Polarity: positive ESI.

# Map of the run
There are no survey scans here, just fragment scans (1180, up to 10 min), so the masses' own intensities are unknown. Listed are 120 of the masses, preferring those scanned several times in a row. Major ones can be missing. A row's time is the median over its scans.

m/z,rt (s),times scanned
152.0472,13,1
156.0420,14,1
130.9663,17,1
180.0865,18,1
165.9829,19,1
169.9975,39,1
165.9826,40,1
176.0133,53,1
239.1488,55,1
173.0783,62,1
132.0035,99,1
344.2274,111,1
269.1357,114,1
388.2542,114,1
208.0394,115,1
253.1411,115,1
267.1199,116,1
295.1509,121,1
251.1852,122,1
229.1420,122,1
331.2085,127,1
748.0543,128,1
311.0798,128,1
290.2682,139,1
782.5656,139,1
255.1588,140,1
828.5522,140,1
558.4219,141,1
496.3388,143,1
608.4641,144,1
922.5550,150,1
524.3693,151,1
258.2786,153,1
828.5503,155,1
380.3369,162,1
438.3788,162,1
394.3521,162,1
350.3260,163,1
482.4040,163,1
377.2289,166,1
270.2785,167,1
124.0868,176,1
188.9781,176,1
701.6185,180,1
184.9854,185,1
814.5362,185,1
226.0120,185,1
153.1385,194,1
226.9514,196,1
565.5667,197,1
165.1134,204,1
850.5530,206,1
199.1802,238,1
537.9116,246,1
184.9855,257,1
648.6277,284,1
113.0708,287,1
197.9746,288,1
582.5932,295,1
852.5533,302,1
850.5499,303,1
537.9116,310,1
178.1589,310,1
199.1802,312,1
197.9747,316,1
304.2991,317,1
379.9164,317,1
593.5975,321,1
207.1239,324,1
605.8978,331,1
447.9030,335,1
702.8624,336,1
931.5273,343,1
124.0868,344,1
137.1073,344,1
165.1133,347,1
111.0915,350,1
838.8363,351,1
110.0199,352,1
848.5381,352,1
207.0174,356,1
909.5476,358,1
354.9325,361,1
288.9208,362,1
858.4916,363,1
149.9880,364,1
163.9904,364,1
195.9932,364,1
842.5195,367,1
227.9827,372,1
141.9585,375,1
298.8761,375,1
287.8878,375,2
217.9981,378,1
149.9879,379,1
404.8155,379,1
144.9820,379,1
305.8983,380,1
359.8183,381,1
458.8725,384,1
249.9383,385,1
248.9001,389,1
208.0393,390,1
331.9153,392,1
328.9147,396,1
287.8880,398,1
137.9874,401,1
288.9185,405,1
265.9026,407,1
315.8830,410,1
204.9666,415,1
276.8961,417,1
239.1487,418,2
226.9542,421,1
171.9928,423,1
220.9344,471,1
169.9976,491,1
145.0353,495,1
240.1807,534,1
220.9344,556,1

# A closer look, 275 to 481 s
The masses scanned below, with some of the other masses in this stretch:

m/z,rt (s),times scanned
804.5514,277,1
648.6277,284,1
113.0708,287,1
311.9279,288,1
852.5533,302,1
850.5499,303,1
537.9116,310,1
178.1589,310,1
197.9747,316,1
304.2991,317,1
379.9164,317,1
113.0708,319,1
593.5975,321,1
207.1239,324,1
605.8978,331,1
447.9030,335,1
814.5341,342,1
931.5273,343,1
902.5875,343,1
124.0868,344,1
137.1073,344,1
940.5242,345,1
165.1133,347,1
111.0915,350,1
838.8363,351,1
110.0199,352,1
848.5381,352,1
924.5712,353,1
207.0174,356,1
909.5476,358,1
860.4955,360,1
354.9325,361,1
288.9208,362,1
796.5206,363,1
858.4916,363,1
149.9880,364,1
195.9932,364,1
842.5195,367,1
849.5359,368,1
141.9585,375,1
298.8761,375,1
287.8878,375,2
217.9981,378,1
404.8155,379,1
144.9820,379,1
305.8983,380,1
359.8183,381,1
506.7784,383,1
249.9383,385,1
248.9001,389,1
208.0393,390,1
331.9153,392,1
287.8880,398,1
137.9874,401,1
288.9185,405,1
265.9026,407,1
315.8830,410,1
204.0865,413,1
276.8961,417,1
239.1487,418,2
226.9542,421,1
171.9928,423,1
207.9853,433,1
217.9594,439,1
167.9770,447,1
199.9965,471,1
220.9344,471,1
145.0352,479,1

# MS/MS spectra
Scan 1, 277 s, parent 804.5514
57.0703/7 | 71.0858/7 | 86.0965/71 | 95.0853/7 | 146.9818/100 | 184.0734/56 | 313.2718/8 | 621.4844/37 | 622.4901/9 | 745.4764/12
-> Ion C44H80NNaO8P+, likely [M+Na]+ of C44H80NO8P; structure open. Likely class: Glycerophospholipids.
Peak assignments:
- 57.0703: C4H9+
- 71.0858: C5H11+
- 86.0965: C5H12N+
- 95.0853: C7H11+
- 146.9818: C2H5NaO4P+
- 745.4764: C41H71NaO8P+ (C3H9N lost)

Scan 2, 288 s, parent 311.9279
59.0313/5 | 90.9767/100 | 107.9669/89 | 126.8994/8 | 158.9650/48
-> Reads as inorganic or metal-containing ion.

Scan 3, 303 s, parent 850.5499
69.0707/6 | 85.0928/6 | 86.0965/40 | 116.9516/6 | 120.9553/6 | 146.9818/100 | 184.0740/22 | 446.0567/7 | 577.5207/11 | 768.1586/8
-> Unknown.

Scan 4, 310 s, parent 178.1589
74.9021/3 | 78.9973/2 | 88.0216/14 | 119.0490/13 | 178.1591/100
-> Ion formula probably C12H20N+. A better scan would help confirm this.

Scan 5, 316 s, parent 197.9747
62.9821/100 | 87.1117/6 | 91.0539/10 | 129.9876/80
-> Reads as inorganic or metal-containing ion.

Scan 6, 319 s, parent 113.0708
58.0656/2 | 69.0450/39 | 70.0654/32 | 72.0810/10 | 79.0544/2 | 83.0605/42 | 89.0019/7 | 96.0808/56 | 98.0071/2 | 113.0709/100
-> Ion C5H9N2O+, likely [M+H]+ of C5H8N2O; structure open.
Peak assignments:
- 69.0450: C3H5N2+ (C2H4O lost)
- 70.0654: C4H8N+ (HNCO lost)
- 83.0605: C4H7N2+ (CH2O lost)
- 113.0709: C5H9N2O+ precursor

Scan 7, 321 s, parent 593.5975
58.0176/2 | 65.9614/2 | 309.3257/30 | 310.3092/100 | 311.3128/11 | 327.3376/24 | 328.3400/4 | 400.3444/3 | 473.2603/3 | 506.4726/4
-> [M+H]+ of C38H76N2O2; a weak lead is CCCCCCCCCCCCCCCCCC(=O)NCCNC(=O)CCCCCCCCCCCCCCCCC or something close to it. Likely class: Fatty Acyls.
Peak assignments:
- 309.3257: C20H41N2+
- 310.3092: C20H40NO+
- 327.3376: C20H43N2O+

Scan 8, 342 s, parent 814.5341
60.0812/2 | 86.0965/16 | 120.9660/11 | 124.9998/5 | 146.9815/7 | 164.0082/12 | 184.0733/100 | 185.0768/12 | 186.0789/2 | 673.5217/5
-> Ion formula probably C45H78NNaO8P+. Likely class: Glycerophospholipids. Another ion of the same compound would help confirm this.
Peak assignments:
- 86.0965: C5H12N+
- 146.9815: C2H5NaO4P+
- 164.0082: C2H8NNaO4P+

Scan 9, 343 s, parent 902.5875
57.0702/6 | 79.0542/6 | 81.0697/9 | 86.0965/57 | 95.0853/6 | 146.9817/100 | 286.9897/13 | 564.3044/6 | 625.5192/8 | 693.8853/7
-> Ion formula probably C49H86NNaO10P+. Another ion of the same compound would help confirm this.
Peak assignments:
- 57.0702: C4H9+
- 79.0542: C6H7+
- 81.0697: C6H9+
- 86.0965: C5H12N+
- 95.0853: C7H11+
- 146.9817: C2H5NaO4P+
- 564.3044: C28H48NNaO7P+

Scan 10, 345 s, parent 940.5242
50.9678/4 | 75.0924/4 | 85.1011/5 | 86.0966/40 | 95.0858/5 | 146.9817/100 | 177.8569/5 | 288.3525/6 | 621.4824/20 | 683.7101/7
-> Not annotated.

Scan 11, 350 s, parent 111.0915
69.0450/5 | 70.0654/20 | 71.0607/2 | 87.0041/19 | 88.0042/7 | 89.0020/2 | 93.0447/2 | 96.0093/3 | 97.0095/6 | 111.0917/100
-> The ion is C6H11N2+. A better scan would help confirm this.

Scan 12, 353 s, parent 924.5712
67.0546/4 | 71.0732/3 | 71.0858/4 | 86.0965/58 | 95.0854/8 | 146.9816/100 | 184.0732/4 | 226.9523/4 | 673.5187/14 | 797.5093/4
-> Unknown.

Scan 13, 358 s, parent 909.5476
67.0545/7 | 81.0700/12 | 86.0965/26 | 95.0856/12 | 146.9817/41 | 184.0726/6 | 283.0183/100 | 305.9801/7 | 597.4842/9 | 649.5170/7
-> No confident match or formula.

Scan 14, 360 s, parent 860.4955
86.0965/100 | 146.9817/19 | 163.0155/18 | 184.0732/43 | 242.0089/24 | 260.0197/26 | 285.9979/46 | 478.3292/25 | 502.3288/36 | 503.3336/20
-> Unassigned.

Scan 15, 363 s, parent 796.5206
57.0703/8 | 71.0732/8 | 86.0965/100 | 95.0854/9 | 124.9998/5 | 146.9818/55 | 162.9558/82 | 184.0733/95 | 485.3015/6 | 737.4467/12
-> Losses from the precursor: C3H9N to 737.4467.

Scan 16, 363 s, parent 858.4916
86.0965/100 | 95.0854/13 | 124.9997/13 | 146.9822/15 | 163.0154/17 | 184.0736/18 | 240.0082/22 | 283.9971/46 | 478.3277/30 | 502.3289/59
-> No annotation.

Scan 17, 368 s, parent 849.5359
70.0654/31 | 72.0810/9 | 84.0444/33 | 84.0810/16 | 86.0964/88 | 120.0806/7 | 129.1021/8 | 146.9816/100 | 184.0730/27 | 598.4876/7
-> No annotation.

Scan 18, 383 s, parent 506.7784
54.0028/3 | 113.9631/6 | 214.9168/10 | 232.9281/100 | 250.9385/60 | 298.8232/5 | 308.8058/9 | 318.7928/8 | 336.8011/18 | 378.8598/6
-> Reads as inorganic or metal-containing ion.

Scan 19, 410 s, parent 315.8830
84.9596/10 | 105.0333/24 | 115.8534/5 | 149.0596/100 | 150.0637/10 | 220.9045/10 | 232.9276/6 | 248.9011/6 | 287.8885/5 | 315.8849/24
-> Reads as inorganic or metal-containing ion.

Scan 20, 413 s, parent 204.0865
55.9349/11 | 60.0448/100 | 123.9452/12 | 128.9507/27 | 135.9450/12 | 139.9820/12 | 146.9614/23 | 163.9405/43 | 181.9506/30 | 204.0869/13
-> Ion formula probably C8H14NO5+. The call may need more than this one scan. Some main peaks are unassigned, so the spectrum may be mixed.

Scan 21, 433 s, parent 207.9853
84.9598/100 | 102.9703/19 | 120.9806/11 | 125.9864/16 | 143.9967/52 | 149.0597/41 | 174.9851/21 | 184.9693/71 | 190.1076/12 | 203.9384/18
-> Reads as inorganic or metal-containing ion.

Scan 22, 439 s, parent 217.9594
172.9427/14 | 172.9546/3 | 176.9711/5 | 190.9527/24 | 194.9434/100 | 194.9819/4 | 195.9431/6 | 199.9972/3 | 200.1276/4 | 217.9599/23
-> Reads as inorganic or metal-containing ion.

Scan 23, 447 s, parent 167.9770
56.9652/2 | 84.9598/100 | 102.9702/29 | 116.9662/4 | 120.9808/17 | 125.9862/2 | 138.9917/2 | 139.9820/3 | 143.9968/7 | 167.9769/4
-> Reads as inorganic or metal-containing ion.

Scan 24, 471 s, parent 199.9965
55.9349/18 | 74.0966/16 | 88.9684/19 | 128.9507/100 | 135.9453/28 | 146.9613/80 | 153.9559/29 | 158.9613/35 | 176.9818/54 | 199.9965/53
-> Reads as inorganic or metal-containing ion.

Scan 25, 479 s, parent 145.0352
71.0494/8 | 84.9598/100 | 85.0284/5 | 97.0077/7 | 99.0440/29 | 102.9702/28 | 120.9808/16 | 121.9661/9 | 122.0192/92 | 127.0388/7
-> Unassigned.

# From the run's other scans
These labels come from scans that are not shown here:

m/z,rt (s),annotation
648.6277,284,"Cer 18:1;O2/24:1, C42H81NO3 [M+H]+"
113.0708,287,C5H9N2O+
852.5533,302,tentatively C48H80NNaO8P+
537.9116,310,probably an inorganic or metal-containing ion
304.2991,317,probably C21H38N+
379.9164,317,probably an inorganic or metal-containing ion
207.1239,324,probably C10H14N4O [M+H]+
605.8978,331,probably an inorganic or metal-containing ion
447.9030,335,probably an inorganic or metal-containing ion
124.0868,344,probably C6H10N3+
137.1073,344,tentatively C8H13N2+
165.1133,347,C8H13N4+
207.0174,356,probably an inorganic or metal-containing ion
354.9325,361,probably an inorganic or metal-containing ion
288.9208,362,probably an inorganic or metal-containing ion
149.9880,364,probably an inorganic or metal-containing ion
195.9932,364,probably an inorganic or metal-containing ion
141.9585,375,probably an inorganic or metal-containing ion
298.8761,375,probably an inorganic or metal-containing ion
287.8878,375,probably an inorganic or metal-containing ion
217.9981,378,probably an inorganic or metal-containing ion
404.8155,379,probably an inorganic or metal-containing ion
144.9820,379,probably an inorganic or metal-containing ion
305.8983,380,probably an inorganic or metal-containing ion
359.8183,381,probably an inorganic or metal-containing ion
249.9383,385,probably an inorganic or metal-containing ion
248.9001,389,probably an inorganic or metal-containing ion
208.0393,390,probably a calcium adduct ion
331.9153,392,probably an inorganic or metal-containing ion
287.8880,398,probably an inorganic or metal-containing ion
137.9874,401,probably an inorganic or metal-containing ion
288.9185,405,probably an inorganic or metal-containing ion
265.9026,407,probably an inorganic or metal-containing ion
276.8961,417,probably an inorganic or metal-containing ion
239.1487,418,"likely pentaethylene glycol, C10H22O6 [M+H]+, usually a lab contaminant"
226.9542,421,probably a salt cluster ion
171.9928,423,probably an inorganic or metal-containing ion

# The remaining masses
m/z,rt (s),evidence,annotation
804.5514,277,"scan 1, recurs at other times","probably C44H80NO8P [M+Na]+ (perhaps background, or a peak's tail)"
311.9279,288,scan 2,probably an inorganic or metal-containing ion
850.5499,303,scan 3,unknown
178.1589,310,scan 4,tentatively C12H20N+
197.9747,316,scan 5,probably an inorganic or metal-containing ion
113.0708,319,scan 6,probably C5H8N2O [M+H]+
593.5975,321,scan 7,"tentatively CCCCCCCCCCCCCCCCCC(=O)NCCNC(=O)CCCCCCCCCCCCCCCCC or an isomer, C38H76N2O2 [M+H]+, usually a lab contaminant"
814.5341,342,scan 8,tentatively C45H78NNaO8P+
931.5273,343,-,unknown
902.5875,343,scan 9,tentatively C49H86NNaO10P+
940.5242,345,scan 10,unknown
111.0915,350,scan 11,probably C6H11N2+
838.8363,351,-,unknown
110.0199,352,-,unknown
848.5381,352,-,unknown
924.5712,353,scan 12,unknown
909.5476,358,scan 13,unknown
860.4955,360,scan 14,unknown
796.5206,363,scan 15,unknown
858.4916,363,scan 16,unknown
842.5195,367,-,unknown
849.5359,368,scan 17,unknown
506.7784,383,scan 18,probably an inorganic or metal-containing ion
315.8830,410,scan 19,probably an inorganic or metal-containing ion
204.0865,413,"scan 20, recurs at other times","tentatively C8H14NO5+ (the spectrum may be mixed) (perhaps background, or a peak's tail)"
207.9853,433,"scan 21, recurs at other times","probably an inorganic or metal-containing ion (perhaps background, or a peak's tail)"
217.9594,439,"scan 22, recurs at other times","probably an inorganic or metal-containing ion (perhaps background, or a peak's tail)"
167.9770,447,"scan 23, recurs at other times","probably an inorganic or metal-containing ion (perhaps background, or a peak's tail)"
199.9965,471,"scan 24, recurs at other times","probably an inorganic or metal-containing ion (perhaps background, or a peak's tail)"
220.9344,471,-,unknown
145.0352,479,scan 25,unknown